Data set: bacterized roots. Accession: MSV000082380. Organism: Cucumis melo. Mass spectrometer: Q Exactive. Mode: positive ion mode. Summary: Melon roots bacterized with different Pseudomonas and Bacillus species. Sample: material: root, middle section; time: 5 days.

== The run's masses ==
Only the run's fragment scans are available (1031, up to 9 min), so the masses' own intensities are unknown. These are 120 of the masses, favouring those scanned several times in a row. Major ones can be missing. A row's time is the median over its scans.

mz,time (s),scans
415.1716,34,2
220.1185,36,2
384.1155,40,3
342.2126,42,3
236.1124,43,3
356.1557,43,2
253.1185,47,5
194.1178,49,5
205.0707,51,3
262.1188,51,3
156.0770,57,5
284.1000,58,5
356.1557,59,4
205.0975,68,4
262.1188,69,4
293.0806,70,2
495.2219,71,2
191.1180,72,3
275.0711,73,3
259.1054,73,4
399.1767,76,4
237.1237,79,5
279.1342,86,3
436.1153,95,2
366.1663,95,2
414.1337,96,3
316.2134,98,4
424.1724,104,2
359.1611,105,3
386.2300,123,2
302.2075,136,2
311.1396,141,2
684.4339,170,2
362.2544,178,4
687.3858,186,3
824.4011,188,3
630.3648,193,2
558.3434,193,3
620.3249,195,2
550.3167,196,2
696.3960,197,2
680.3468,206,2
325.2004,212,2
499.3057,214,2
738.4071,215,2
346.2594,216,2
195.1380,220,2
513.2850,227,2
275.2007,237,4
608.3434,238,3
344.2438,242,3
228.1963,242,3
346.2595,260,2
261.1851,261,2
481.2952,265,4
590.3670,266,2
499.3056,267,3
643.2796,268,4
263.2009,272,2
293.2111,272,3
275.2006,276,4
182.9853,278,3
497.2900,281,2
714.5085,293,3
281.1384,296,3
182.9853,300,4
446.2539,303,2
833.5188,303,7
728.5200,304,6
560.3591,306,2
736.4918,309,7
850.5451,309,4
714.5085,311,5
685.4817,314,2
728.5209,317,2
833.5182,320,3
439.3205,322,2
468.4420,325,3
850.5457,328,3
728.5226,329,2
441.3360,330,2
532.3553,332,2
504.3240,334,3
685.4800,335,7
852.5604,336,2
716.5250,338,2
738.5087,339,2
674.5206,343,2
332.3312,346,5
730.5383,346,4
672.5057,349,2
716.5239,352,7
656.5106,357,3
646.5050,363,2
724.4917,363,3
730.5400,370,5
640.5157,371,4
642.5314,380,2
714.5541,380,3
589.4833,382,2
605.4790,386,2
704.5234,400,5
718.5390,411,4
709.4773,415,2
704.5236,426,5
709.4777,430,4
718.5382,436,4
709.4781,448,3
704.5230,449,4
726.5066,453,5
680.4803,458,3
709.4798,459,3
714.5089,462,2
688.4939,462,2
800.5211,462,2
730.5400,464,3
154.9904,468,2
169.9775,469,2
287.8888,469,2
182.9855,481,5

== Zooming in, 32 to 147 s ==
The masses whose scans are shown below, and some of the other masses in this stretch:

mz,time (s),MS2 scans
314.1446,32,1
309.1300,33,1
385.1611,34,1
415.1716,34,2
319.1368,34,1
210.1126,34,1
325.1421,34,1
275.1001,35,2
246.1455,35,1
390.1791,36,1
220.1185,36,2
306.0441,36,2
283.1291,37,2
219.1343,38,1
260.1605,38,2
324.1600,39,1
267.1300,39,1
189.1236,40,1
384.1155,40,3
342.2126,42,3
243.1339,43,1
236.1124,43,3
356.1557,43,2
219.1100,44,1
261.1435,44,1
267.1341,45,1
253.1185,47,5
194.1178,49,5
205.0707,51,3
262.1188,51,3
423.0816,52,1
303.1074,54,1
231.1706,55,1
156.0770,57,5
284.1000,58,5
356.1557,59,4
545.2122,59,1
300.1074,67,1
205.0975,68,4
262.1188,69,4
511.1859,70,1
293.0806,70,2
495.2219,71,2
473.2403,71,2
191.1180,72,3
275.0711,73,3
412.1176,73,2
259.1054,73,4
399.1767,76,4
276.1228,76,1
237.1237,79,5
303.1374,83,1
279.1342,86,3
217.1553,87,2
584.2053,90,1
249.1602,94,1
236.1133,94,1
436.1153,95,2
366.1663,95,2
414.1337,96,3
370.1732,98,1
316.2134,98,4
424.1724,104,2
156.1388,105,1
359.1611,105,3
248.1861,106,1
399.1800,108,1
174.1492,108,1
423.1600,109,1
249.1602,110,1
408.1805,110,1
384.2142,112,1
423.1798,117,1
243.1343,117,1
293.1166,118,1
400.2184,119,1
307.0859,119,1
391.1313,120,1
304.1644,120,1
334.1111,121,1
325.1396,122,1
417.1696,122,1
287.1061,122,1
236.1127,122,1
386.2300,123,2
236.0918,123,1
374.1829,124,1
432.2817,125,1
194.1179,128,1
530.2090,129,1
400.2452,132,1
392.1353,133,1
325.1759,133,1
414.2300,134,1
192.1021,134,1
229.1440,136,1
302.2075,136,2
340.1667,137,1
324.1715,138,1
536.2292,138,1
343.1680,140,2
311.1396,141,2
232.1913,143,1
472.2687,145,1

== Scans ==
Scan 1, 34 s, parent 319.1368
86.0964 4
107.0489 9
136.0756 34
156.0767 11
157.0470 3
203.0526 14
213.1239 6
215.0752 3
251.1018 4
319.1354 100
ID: Fragments with one fitting formula: 156.0767 C6H10N3O2+, 136.0756 C8H10NO+, 86.0964 C5H12N+. Commonly read as 136.0756 (tyrosine immonium), though other structures fit.

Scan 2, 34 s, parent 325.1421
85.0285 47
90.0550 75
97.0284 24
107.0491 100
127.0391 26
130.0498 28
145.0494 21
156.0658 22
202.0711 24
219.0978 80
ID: Fragments with one fitting formula: 130.0498 C5H8NO3+, 127.0391 C6H7O3+, 107.0491 C7H7O+, 97.0284 C5H5O2+, 90.0550 C3H8NO2+, 85.0285 C4H5O2+.

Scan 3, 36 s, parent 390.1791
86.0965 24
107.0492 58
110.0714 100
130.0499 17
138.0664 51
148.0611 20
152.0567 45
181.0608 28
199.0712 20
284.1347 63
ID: Fragments with one fitting formula: 138.0664 C6H8N3O+, 130.0499 C5H8NO3+, 110.0714 C5H8N3+, 107.0492 C7H7O+, 86.0965 C5H12N+. Commonly read as 110.0714 (histidine immonium), 86.0965 (leucine or isoleucine immonium), though other structures fit.

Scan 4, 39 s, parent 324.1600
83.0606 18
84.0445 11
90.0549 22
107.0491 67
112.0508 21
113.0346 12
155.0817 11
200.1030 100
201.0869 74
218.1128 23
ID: Fragments with one fitting formula: 113.0346 C4H5N2O2+, 107.0491 C7H7O+, 90.0549 C3H8NO2+, 84.0445 C4H6NO+, 83.0606 C4H7N2+.

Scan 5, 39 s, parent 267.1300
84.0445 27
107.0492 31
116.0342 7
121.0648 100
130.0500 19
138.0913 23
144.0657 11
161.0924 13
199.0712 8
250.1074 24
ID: Formula C8H18N4O6 ([M+H]+), rings plus double bonds: 2. No structure assigned.
Peak formulas, by exact mass: 161.0924: C6H13N2O3+ (loss of C2H6N2O3); 144.0657: C6H10NO3+ (loss of C2H9N3O3); 130.0500: C5H8NO3+ (loss of C3H11N3O3); 116.0342: C4H6NO3+ (loss of C4H13N3O3); 84.0445: C4H6NO+ (loss of C4H13N3O5)

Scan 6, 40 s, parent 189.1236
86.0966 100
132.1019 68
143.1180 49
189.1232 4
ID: Ion C8H17N2O3+, likely [M+H]+ of C8H16N2O3; structure open. Likely class: Carboxylic acids and derivatives.
Chance of each structure for C8H16N2O3 [M+H]+: 0.16 Gly-Ile, CCC(C)C(NC(=O)CN)C(=O)O; 0.12 Gly-Leu, CC(C)CC(NC(=O)CN)C(=O)O; 0.72 other
Peak formulas, by exact mass: 189.1232: precursor; 143.1180: C7H15N2O+ (loss of CH2O2); 132.1019: C6H14NO2+ (loss of C2H3NO); 86.0966: C5H12N+ (loss of C3H5NO3)

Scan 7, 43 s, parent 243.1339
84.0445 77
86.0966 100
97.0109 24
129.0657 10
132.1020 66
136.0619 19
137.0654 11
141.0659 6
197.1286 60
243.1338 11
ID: Ion formula C11H19N2O4+; adduct and structure open. Likely class: Carboxylic acids and derivatives.
Peak formulas, by exact mass: 243.1338: precursor; 197.1286: C10H17N2O2+ (loss of CH2O2); 141.0659: C6H9N2O2+ (loss of C5H10O2); 132.1020: C6H14NO2+ (loss of C5H5NO2); 129.0657: C5H9N2O2+ (loss of C6H10O2); 86.0966: C5H12N+ (loss of C6H7NO4); 84.0445: C4H6NO+ (loss of C7H13NO3)

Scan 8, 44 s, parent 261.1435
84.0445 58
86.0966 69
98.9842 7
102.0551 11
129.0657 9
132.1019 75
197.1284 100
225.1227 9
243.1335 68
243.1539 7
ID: Ion C11H21N2O5+, likely [M+H]+ of C11H20N2O5; structure open. Likely class: Carboxylic acids and derivatives.
Chance of each structure for C11H20N2O5 [M+H]+: 0.43 glutamylisoleucine, CCC(C)C(NC(=O)C(N)CCC(=O)O)C(=O)O; 0.03 Glu-Leu, CC(C)CC(NC(=O)C(N)CCC(=O)O)C(=O)O; 0.03 gamma-Glu-Ile, CCC(C)C(NC(=O)CCC(N)C(=O)O)C(=O)O; 0.51 other
Peak formulas, by exact mass: 243.1335: C11H19N2O4+ (loss of H2O); 225.1227: C11H17N2O3+ (loss of 2 H2O); 197.1284: C10H17N2O2+ (loss of CH2O2 + H2O); 132.1019: C6H14NO2+ (loss of C5H7NO3); 129.0657: C5H9N2O2+ (loss of C6H12O3); 102.0551: C4H8NO2+ (loss of C7H13NO3); 86.0966: C5H12N+ (loss of C6H9NO5); 84.0445: C4H6NO+ (loss of C7H15NO4)

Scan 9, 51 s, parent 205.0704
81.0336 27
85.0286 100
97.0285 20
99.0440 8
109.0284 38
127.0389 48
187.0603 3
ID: Ion formula C8H13O6+; adduct and structure open.
Peak formulas, by exact mass: 127.0389: C6H7O3+ (loss of C2H6O3); 109.0284: C6H5O2+; 99.0440: C5H7O2+ (loss of C3H6O4); 97.0285: C5H5O2+ (loss of C3H8O4); 85.0286: C4H5O2+ (loss of C4H8O4); 81.0336: C5H5O+ (loss of C3H8O5)

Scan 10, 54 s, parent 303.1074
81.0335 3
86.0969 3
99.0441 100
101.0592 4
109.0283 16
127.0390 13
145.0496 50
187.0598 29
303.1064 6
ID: Ion formula C13H19O8+; adduct and structure open.
Peak formulas, by exact mass: 303.1064: precursor; 187.0598: C8H11O5+ (loss of C5H8O3); 145.0496: C6H9O4+ (loss of C7H10O4); 127.0390: C6H7O3+ (loss of C7H12O5); 109.0283: C6H5O2+ (loss of C7H14O6); 99.0441: C5H7O2+

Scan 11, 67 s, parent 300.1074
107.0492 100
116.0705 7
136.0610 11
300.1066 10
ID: Ion formula C13H18NO7+; adduct and structure open.
Peak formulas, by exact mass: 300.1066: precursor; 136.0610: C4H10NO4+ (loss of C9H8O3); 116.0705: C5H10NO2+ (loss of C8H8O5); 107.0492: C7H7O+ (loss of C6H11NO6)

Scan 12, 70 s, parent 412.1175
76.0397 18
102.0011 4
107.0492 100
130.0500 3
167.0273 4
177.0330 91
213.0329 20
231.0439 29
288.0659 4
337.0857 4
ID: Ion formula C17H22N3O7S+; adduct and structure open. Likely class: Carboxylic acids and derivatives.
Peak formulas, by exact mass: 337.0857: C15H17N2O5S+ (loss of C2H5NO2); 167.0273: C7H7N2OS+; 107.0492: C7H7O+; 76.0397: C2H6NO2+

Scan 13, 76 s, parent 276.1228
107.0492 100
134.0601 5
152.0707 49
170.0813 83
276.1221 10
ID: Ion C15H18NO4+, likely [M+H]+ of C15H17NO4; structure open.
Peak formulas, by exact mass: 276.1221: precursor; 170.0813: C8H12NO3+ (loss of C7H6O); 152.0707: C8H10NO2+ (loss of C7H8O2); 134.0601: C8H8NO+ (loss of C7H10O3); 107.0492: C7H7O+ (loss of C8H11NO3)

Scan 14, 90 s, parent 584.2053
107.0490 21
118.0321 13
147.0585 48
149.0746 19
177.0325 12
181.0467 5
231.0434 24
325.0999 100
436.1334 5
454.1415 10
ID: Best ion formula, uncertain: C21H38N5O10S2+.
Peak formulas, by exact mass: 181.0467: C5H13N2OS2+; 177.0325: C5H9N2O3S+; 149.0746: C5H13N2OS+; 147.0585: C5H11N2OS+; 118.0321: C4H8NOS+; 107.0490: C7H7O+

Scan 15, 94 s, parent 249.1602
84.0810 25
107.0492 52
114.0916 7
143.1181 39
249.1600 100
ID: Ion formula C14H21N2O2+; adduct and structure open.
Peak formulas, by exact mass: 249.1600: precursor; 143.1181: C7H15N2O+ (loss of C7H6O); 114.0916: C6H12NO+ (loss of C8H9NO); 107.0492: C7H7O+ (loss of C7H14N2O); 84.0810: C5H10N+ (loss of C9H11NO2)

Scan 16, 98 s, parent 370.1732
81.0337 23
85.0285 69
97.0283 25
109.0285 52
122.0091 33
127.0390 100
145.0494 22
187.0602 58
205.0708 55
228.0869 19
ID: Fragments with one fitting formula: 127.0390 C6H7O3+, 109.0285 C6H5O2+, 85.0285 C4H5O2+, 81.0337 C5H5O+.

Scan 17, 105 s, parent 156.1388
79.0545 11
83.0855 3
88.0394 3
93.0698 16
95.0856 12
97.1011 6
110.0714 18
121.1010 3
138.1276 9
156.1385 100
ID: Ion formula C9H18NO+; adduct and structure open.
Chance of each structure for C9H19NO2 [M+H-H2O]+: 0.41 9-aminononanoic acid, NCCCCCCCCC(=O)O; 0.59 other
Peak formulas, by exact mass: 156.1385: precursor; 138.1276: C9H16N+ (loss of H2O); 97.1011: C7H13+ (loss of C2H5NO); 95.0856: C7H11+ (loss of C2H7NO); 93.0698: C7H9+; 83.0855: C6H11+ (loss of C3H7NO); 79.0545: C6H7+

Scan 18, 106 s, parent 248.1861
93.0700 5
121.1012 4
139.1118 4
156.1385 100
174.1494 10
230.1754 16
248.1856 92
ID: Ion C12H26NO4+, likely [M+H]+ of C12H25NO4; structure open. Likely class: Glycerolipids.
Chance of each structure for C12H25NO4 [M+H]+: 0.18 NCCCCCCCCC(=O)OCC(O)CO (in silico); 0.82 other
Peak formulas, by exact mass: 248.1856: precursor; 230.1754: C12H24NO3+ (loss of H2O); 174.1494: C9H20NO2+ (loss of C3H6O2); 156.1385: C9H18NO+ (loss of C3H8O3); 93.0700: C7H9+

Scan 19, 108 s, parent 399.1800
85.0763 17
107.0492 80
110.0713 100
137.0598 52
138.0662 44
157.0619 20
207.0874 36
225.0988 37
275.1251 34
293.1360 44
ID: Fragments with one fitting formula: 138.0662 C6H8N3O+, 110.0713 C5H8N3+, 107.0492 C7H7O+, 85.0763 C4H9N2+. Commonly read as 110.0713 (histidine immonium), though other structures fit.

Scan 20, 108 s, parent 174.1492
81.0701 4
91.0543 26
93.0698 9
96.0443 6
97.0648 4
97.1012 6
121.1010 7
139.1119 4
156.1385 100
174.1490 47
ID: Tentatively 9-aminononanoic acid, NCCCCCCCCC(=O)O (C9H19NO2, [M+H]+).
Chance of each structure for C9H19NO2 [M+H]+: 0.64 9-aminononanoic acid, NCCCCCCCCC(=O)O; 0.36 other
Peak formulas, by exact mass: 174.1490: precursor; 156.1385: C9H18NO+ (loss of H2O); 139.1119: C9H15O+ (loss of H2O + NH3); 97.1012: C7H13+ (loss of C2H7NO2); 93.0698: C7H9+; 91.0543: C7H7+

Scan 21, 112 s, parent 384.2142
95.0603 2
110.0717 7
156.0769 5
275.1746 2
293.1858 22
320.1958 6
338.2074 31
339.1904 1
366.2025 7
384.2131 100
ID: Ion C18H30N3O6+, likely [M+H]+ of C18H29N3O6; structure open. Likely class: Carboxylic acids and derivatives.
Peak formulas, by exact mass: 384.2131: precursor; 366.2025: C18H28N3O5+ (loss of H2O); 339.1904: C17H27N2O5+ (loss of CH3NO); 338.2074: C17H28N3O4+ (loss of CH2O2); 320.1958: C17H26N3O3+ (loss of CH2O2 + H2O); 293.1858: C16H25N2O3+ (loss of C2H5NO3); 275.1746: C16H23N2O2+ (loss of C2H7NO4); 156.0769: C6H10N3O2+; 110.0717: C5H8N3+; 95.0603: C5H7N2+

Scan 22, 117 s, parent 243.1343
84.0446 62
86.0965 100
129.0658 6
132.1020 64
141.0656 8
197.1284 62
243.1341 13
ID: Ion C11H19N2O4+, likely [M+H]+ of C11H18N2O4; structure open. Likely class: Carboxylic acids and derivatives.
Chance of each structure for C11H18N2O4 [M+H]+: 0.05 3-(5-butan-2-yl-3,6-dioxopiperazin-2-yl)propanoic acid, CCC(C)C1NC(=O)C(CCC(=O)O)NC1=O; 0.05 PyroglutamylIsoleucine, CCC(C)C(NC(=O)C1CCC(=O)N1)C(=O)O; 0.05 Pyroglutamylleucine, CC(C)CC(NC(=O)C1CCC(=O)N1)C(=O)O; 0.85 other
Peak formulas, by exact mass: 243.1341: precursor; 197.1284: C10H17N2O2+ (loss of CH2O2); 141.0656: C6H9N2O2+ (loss of C5H10O2); 132.1020: C6H14NO2+ (loss of C5H5NO2); 129.0658: C5H9N2O2+ (loss of C6H10O2); 86.0965: C5H12N+ (loss of C6H7NO4); 84.0446: C4H6NO+ (loss of C7H13NO3)

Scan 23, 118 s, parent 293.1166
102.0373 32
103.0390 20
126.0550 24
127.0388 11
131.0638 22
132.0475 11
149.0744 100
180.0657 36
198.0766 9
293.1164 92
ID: Ion formula C11H21N2O5S+; adduct and structure open.
Peak formulas, by exact mass: 293.1164: precursor; 198.0766: C9H12NO4+; 180.0657: C9H10NO3+; 149.0744: C5H13N2OS+ (loss of C6H8O4); 132.0475: C5H10NOS+ (loss of C6H11NO4); 131.0638: C5H11N2S+ (loss of C6H10O5); 127.0388: C6H7O3+ (loss of C5H14N2O2S); 126.0550: C6H8NO2+ (loss of C5H13NO3S); 103.0390: C4H7O3+ (loss of C7H14N2O2S); 102.0373: C4H8NS+ (loss of C7H13NO5)

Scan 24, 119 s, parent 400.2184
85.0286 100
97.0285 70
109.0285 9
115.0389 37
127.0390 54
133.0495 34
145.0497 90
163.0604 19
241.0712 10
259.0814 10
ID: Ion C16H34NO10+, likely [M+NH4]+ of C16H30O10; structure open. Likely class: Fatty Acyls.
Chance of each structure for C16H30O10 [M+NH4]+: 0.13 CC(C)CCOC1OC(COC2OCC(O)C(O)C2O)C(O)C(O)C1O; 0.07 CCCCCOC1OC(COC2OCC(O)C(O)C2O)C(O)C(O)C1O (in silico); 0.80 other
Peak formulas, by exact mass: 163.0604: C6H11O5+; 145.0497: C6H9O4+; 133.0495: C5H9O4+; 127.0390: C6H7O3+; 115.0389: C5H7O3+; 109.0285: C6H5O2+; 97.0285: C5H5O2+; 85.0286: C4H5O2+

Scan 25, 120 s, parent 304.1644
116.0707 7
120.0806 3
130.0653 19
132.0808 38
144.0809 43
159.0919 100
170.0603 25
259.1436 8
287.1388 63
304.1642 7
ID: [M+H]+ of C16H21N3O3; probably tryptophylvaline, CC(C)C(NC(=O)C(N)Cc1c[nH]c2ccccc12)C(=O)O or a near isomer. Likely class: Carboxylic acids and derivatives.
Peak formulas, by exact mass: 304.1642: precursor; 287.1388: C16H19N2O3+ (loss of NH3); 259.1436: C15H19N2O2+ (loss of CH3NO); 170.0603: C11H8NO+ (loss of C5H14N2O2); 159.0919: C10H11N2+ (loss of C6H11NO3); 144.0809: C10H10N+ (loss of C6H12N2O3); 132.0808: C9H10N+ (loss of C7H12N2O3); 130.0653: C9H8N+ (loss of C7H14N2O3); 116.0707: C5H10NO2+ (loss of C11H12N2O)

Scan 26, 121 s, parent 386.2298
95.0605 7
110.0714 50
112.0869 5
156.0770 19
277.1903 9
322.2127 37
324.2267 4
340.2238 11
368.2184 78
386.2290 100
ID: Ion C18H32N3O6+, likely [M+H]+ of C18H31N3O6; structure open.
Peak formulas, by exact mass: 386.2290: precursor; 368.2184: C18H30N3O5+ (loss of H2O); 340.2238: C17H30N3O4+ (loss of CH2O2); 322.2127: C17H28N3O3+ (loss of CH2O2 + H2O); 277.1903: C16H25N2O2+ (loss of C2H7NO4); 156.0770: C6H10N3O2+; 112.0869: C5H10N3+; 110.0714: C5H8N3+; 95.0605: C5H7N2+

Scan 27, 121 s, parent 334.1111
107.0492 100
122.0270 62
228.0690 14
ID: Ion C17H20NO4S+, likely [M+H]+ of C17H19NO4S; structure open. Likely class: Carboxylic acids and derivatives.
Peak formulas, by exact mass: 228.0690: C10H14NO3S+ (loss of C7H6O); 122.0270: C3H8NO2S+; 107.0492: C7H7O+

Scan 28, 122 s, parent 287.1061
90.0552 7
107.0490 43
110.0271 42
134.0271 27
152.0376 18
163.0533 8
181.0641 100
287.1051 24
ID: Ion C12H19N2O4S+, likely [M+H]+ of C12H18N2O4S; structure open.
Peak formulas, by exact mass: 287.1051: precursor; 181.0641: C5H13N2O3S+ (loss of C7H6O); 163.0533: C5H11N2O2S+ (loss of C7H8O2); 152.0376: C4H10NO3S+ (loss of C8H9NO); 134.0271: C4H8NO2S+ (loss of C8H11NO2); 110.0271: C2H8NO2S+ (loss of C10H11NO2); 107.0490: C7H7O+ (loss of C5H12N2O3S); 90.0552: C3H8NO2+ (loss of C9H11NO2S)

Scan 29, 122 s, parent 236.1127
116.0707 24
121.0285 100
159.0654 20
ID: Ion formula C9H18NO6+; adduct and structure open.
Peak formulas, by exact mass: 159.0654: C7H11O4+ (loss of C2H7NO2); 121.0285: C7H5O2+

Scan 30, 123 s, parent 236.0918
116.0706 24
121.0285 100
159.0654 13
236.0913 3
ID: Ion C12H14NO4+, likely [M+H]+ of C12H13NO4; structure open.
Peak formulas, by exact mass: 236.0913: precursor; 159.0654: C7H11O4+ (loss of C5H3N); 121.0285: C7H5O2+ (loss of C5H9NO2); 116.0706: C5H10NO2+ (loss of C7H4O2)

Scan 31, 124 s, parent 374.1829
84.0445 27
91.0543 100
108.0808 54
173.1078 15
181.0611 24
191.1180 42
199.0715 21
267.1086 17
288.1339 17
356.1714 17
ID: Ion C18H24N5O4+, likely [M+H]+ of C18H23N5O4; structure open. Likely class: Carboxylic acids and derivatives.
Peak formulas, by exact mass: 356.1714: C18H22N5O3+ (loss of H2O); 288.1339: C15H18N3O3+ (loss of C3H6N2O); 267.1086: C11H15N4O4+ (loss of C7H9N); 199.0715: C8H11N2O4+ (loss of C10H13N3); 191.1180: C11H15N2O+ (loss of C7H9N3O3); 181.0611: C8H9N2O3+ (loss of C10H15N3O); 173.1078: C11H13N2+; 108.0808: C7H10N+; 91.0543: C7H7+; 84.0445: C4H6NO+

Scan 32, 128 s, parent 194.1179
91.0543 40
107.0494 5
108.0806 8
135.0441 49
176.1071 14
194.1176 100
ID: Ion formula C11H16NO2+; adduct and structure open.
Chance of each structure for C11H16NO2 [M]+: 0.06 benzyl-(carboxymethyl)-dimethylazanium, C[N+](C)(CC(=O)O)Cc1ccccc1; 0.04 (4-carboxyphenyl)methyl-trimethylazanium, C[N+](C)(C)Cc1ccc(C(=O)O)cc1; 0.90 other
Peak formulas, by exact mass: 194.1176: precursor; 176.1071: C11H14NO+ (loss of H2O); 135.0441: C8H7O2+ (loss of C3H9N); 108.0806: C7H10N+ (loss of C4H6O2); 107.0494: C7H7O+ (loss of C4H9NO); 91.0543: C7H7+ (loss of C4H9NO2)

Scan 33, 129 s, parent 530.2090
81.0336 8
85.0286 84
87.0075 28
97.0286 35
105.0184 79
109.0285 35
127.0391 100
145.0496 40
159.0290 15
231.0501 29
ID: Ion C20H36NO15+, likely [M+NH4]+ of C20H32O15; structure open.
Peak formulas, by exact mass: 231.0501: C9H11O7+; 159.0290: C6H7O5+; 145.0496: C6H9O4+; 127.0391: C6H7O3+; 109.0285: C6H5O2+; 105.0184: C3H5O4+; 97.0286: C5H5O2+; 87.0075: C3H3O3+; 85.0286: C4H5O2+; 81.0336: C5H5O+

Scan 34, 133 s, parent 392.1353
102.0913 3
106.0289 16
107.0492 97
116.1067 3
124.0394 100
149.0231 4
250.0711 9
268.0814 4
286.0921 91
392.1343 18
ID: Ion C19H22NO8+, likely [M+H]+ of C19H21NO8; structure open. Likely class: Organooxygen compounds.
Chance of each structure for C19H21NO8 [M+H]+: 0.12 O=C(OCc1ccccc1OC1OC(CO)C(O)C(O)C1O)c1cccnc1 (in silico); 0.07 O=C(OCc1ccc(OC2OC(CO)C(O)C(O)C2O)cc1)c1cccnc1 (in silico); 0.81 other
Peak formulas, by exact mass: 392.1343: precursor; 286.0921: C12H16NO7+ (loss of C7H6O); 268.0814: C12H14NO6+ (loss of C7H8O2); 250.0711: C12H12NO5+ (loss of C7H10O3); 149.0231: C8H5O3+; 124.0394: C6H6NO2+; 107.0492: C7H7O+; 106.0289: C6H4NO+

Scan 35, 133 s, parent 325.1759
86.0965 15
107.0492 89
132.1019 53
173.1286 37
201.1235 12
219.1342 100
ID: Ion C16H25N2O5+, likely [M+H]+ of C16H24N2O5; structure open. Likely class: Carboxylic acids and derivatives.
Peak formulas, by exact mass: 219.1342: C9H19N2O4+ (loss of C7H6O); 201.1235: C9H17N2O3+ (loss of C7H8O2); 173.1286: C8H17N2O2+ (loss of C8H8O3); 132.1019: C6H14NO2+ (loss of C10H11NO3); 107.0492: C7H7O+; 86.0965: C5H12N+

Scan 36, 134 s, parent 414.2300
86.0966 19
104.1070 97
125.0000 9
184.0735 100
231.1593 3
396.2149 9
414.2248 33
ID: Ranked ion formulas (unconfirmed): C21H36NO5S+ 0.09. Fragments with one fitting formula: 104.1070 C5H14NO+, 86.0966 C5H12N+. Commonly read as 104.1070 (choline), though other structures fit.

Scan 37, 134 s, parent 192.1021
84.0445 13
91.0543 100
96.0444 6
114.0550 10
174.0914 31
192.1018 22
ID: Ion formula C11H14NO2+; adduct and structure open.
Peak formulas, by exact mass: 192.1018: precursor; 174.0914: C11H12NO+ (loss of H2O); 114.0550: C5H8NO2+ (loss of C6H6); 96.0444: C5H6NO+ (loss of C6H8O); 91.0543: C7H7+ (loss of C4H7NO2); 84.0445: C4H6NO+ (loss of C7H8O)

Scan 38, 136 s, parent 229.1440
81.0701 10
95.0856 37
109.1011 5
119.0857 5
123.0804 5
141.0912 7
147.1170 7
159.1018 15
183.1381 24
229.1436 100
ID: Ion C12H21O4+, likely [M+H]+ of C12H20O4; structure open.
Peak formulas, by exact mass: 229.1436: precursor; 183.1381: C11H19O2+ (loss of CH2O2); 159.1018: C8H15O3+ (loss of C4H6O); 147.1170: C11H15+; 141.0912: C8H13O2+ (loss of C4H8O2); 123.0804: C8H11O+ (loss of C4H10O3); 119.0857: C9H11+; 109.1011: C8H13+ (loss of C4H8O4); 95.0856: C7H11+ (loss of C5H10O4); 81.0701: C6H9+ (loss of C6H12O4)

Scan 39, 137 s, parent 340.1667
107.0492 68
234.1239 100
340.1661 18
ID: Ion C19H22N3O3+, likely [M+H]+ of C19H21N3O3; structure open.
Peak formulas, by exact mass: 340.1661: precursor; 234.1239: C12H16N3O2+ (loss of C7H6O); 107.0492: C7H7O+

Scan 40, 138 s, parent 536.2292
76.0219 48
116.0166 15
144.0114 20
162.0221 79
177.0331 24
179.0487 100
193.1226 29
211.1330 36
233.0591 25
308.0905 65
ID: Ion C22H38N3O10S+, likely [M+H]+ of C22H37N3O10S; structure open. Likely class: Carboxylic acids and derivatives.
Peak formulas, by exact mass: 308.0905: C10H18N3O6S+; 211.1330: C12H19O3+; 193.1226: C12H17O2+; 162.0221: C5H8NO3S+; 144.0114: C5H6NO2S+; 116.0166: C4H6NOS+; 76.0219: C2H6NS+

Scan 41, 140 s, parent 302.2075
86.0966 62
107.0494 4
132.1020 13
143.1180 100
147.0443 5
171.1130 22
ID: Ion C14H28N3O4+, likely [M+H]+ of C14H27N3O4; structure open.
Chance of each structure for C14H27N3O4 [M+H]+: 0.17 Gly-Ile-Ile, CCC(C)C(NC(=O)C(NC(=O)CN)C(C)CC)C(=O)O; 0.05 Gly-Leu-Ile, CCC(C)C(NC(=O)C(CC(C)C)NC(=O)CN)C(=O)O; 0.04 Gly-Ile-Leu, CCC(C)C(NC(=O)CN)C(=O)NC(CC(C)C)C(=O)O; 0.74 other
Peak formulas, by exact mass: 171.1130: C8H15N2O2+ (loss of C6H13NO2); 147.0443: C9H7O2+; 143.1180: C7H15N2O+ (loss of C7H13NO3); 132.1020: C6H14NO2+ (loss of C8H14N2O2); 86.0966: C5H12N+

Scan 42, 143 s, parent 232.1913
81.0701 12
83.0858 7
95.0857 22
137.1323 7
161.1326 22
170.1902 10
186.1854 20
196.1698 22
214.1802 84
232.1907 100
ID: Ion C12H26NO3+, likely [M+H]+ of C12H25NO3; structure open.
Peak formulas, by exact mass: 232.1907: precursor; 214.1802: C12H24NO2+ (loss of H2O); 196.1698: C12H22NO+ (loss of 2 H2O); 186.1854: C11H24NO+ (loss of CH2O2); 170.1902: C11H24N+ (loss of CH2O3); 161.1326: C12H17+; 137.1323: C10H17+; 95.0857: C7H11+; 83.0858: C6H11+ (loss of C6H15NO3); 81.0701: C6H9+

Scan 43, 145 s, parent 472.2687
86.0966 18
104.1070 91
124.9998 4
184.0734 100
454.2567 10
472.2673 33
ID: Ranked ion formulas (unconfirmed): C25H39NNaO6+ 0.22. Fragments with one fitting formula: 104.1070 C5H14NO+, 86.0966 C5H12N+. Commonly read as 104.1070 (choline), though other structures fit.

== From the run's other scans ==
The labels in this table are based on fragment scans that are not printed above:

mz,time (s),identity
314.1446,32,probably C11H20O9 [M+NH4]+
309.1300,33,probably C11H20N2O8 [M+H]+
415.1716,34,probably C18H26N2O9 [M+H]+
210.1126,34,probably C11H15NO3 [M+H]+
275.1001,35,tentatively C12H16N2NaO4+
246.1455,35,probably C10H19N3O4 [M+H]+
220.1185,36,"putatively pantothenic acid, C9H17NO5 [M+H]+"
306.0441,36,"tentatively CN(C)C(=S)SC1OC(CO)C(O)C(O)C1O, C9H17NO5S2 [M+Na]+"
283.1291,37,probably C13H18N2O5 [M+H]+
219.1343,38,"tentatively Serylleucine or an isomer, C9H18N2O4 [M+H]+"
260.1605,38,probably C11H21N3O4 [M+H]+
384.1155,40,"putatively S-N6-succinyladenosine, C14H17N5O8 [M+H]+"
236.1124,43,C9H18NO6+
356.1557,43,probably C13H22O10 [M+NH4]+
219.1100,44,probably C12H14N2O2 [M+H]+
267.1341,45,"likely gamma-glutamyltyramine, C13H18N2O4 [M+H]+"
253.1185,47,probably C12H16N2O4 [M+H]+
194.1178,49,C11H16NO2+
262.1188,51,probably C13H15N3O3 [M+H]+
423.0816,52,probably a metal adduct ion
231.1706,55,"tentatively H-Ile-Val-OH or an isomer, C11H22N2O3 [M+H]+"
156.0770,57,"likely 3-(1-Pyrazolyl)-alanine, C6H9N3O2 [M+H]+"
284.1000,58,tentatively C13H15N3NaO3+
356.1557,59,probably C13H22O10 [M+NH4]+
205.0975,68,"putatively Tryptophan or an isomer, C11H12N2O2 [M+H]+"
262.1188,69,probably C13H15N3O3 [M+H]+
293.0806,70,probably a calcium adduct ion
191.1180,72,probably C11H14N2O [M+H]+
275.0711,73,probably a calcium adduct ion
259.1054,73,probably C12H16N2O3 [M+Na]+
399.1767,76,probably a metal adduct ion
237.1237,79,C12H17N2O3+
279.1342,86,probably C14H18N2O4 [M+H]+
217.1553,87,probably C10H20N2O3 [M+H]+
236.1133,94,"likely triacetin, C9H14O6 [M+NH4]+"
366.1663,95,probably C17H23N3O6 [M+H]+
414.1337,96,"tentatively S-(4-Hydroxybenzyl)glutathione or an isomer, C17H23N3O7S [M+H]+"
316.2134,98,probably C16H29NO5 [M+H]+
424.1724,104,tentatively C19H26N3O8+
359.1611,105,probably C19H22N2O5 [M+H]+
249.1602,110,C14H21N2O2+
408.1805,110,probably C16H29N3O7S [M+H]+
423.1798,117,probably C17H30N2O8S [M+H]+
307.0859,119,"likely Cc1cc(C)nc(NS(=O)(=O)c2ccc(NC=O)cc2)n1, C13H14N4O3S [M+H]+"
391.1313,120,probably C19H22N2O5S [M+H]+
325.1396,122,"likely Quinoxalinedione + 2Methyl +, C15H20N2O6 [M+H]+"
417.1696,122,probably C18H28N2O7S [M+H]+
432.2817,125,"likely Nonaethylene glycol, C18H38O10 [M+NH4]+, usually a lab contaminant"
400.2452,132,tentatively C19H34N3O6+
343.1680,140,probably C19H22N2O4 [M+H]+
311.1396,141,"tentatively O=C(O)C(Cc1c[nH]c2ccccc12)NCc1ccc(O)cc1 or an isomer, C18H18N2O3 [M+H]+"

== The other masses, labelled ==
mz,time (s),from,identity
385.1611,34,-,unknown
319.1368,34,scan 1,unknown
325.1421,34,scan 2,unknown
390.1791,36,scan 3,unknown
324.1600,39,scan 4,unknown
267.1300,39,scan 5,probably C8H18N4O6 [M+H]+
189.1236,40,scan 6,probably C8H16N2O3 [M+H]+
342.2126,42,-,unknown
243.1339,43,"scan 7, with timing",probably [M+H-H2O]+ of the molecule that gives 261.1435 (C11H20N2O5)
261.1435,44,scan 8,probably C11H20N2O5 [M+H]+
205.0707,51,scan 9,C8H13O6+
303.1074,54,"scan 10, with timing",probably [M+H-2H2O]+ of the molecule that gives 356.1557 (C13H22O10)
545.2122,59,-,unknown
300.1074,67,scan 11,C13H18NO7+
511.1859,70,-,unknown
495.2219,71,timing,probably [2M+Na]+ of the molecule that gives 259.1054 (C12H16N2O3)
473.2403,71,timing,probably [2M+H]+ of the molecule that gives 259.1054 (C12H16N2O3)
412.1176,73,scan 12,C17H22N3O7S+
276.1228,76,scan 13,probably C15H17NO4 [M+H]+
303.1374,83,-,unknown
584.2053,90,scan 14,tentatively C21H38N5O10S2+
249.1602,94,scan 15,C14H21N2O2+
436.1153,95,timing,probably [M+Na]+ of the molecule that gives 414.1337 (tentatively S-(4-Hydroxybenzyl)glutathione or an isomer)
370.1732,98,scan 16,unknown
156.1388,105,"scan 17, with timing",probably [M+H-H2O]+ of the molecule that gives 174.1492 (tentatively 9-aminononanoic acid)
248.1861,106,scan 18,probably C12H25NO4 [M+H]+
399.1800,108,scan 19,unknown
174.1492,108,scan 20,"tentatively 9-aminononanoic acid, C9H19NO2 [M+H]+"
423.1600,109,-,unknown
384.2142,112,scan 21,probably C18H29N3O6 [M+H]+
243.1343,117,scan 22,probably C11H18N2O4 [M+H]+
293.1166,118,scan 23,C11H21N2O5S+
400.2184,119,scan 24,probably C16H30O10 [M+NH4]+
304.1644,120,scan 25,"likely tryptophylvaline or an isomer, C16H21N3O3 [M+H]+"
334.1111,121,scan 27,probably C17H19NO4S [M+H]+
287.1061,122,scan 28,probably C12H18N2O4S [M+H]+
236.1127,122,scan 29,C9H18NO6+
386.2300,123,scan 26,probably C18H31N3O6 [M+H]+
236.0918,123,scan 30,probably C12H13NO4 [M+H]+
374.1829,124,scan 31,probably C18H23N5O4 [M+H]+
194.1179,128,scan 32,C11H16NO2+
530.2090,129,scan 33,probably C20H32O15 [M+NH4]+
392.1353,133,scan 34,probably C19H21NO8 [M+H]+
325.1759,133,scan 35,probably C16H24N2O5 [M+H]+
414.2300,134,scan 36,unknown
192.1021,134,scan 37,C11H14NO2+
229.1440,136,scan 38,probably C12H20O4 [M+H]+
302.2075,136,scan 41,probably C14H27N3O4 [M+H]+
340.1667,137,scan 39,probably C19H21N3O3 [M+H]+
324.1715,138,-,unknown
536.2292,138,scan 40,probably C22H37N3O10S [M+H]+
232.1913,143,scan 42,probably C12H25NO3 [M+H]+
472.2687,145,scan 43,unknown

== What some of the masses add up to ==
- At 44 s, 2 masses probably come from one molecule, C11H20N2O5: 261.1435 [M+H]+ and 243.1339 [M+H-H2O]+.
- At 59 s, 2 masses probably come from one molecule, C13H22O10: 356.1557 [M+NH4]+ and 303.1074 [M+H-2H2O]+.
- At 73 s, 3 masses probably come from one molecule, C12H16N2O3: 259.1054 [M+Na]+, 473.2403 [2M+H]+ and 495.2219 [2M+Na]+.
- At 96 s, 2 masses probably come from one molecule, tentatively S-(4-Hydroxybenzyl)glutathione or an isomer (C17H23N3O7S): 414.1337 [M+H]+ and 436.1153 [M+Na]+.
- At 108 s, 2 masses probably come from one molecule, tentatively 9-aminononanoic acid (C9H19NO2): 174.1492 [M+H]+ and 156.1388 [M+H-H2O]+.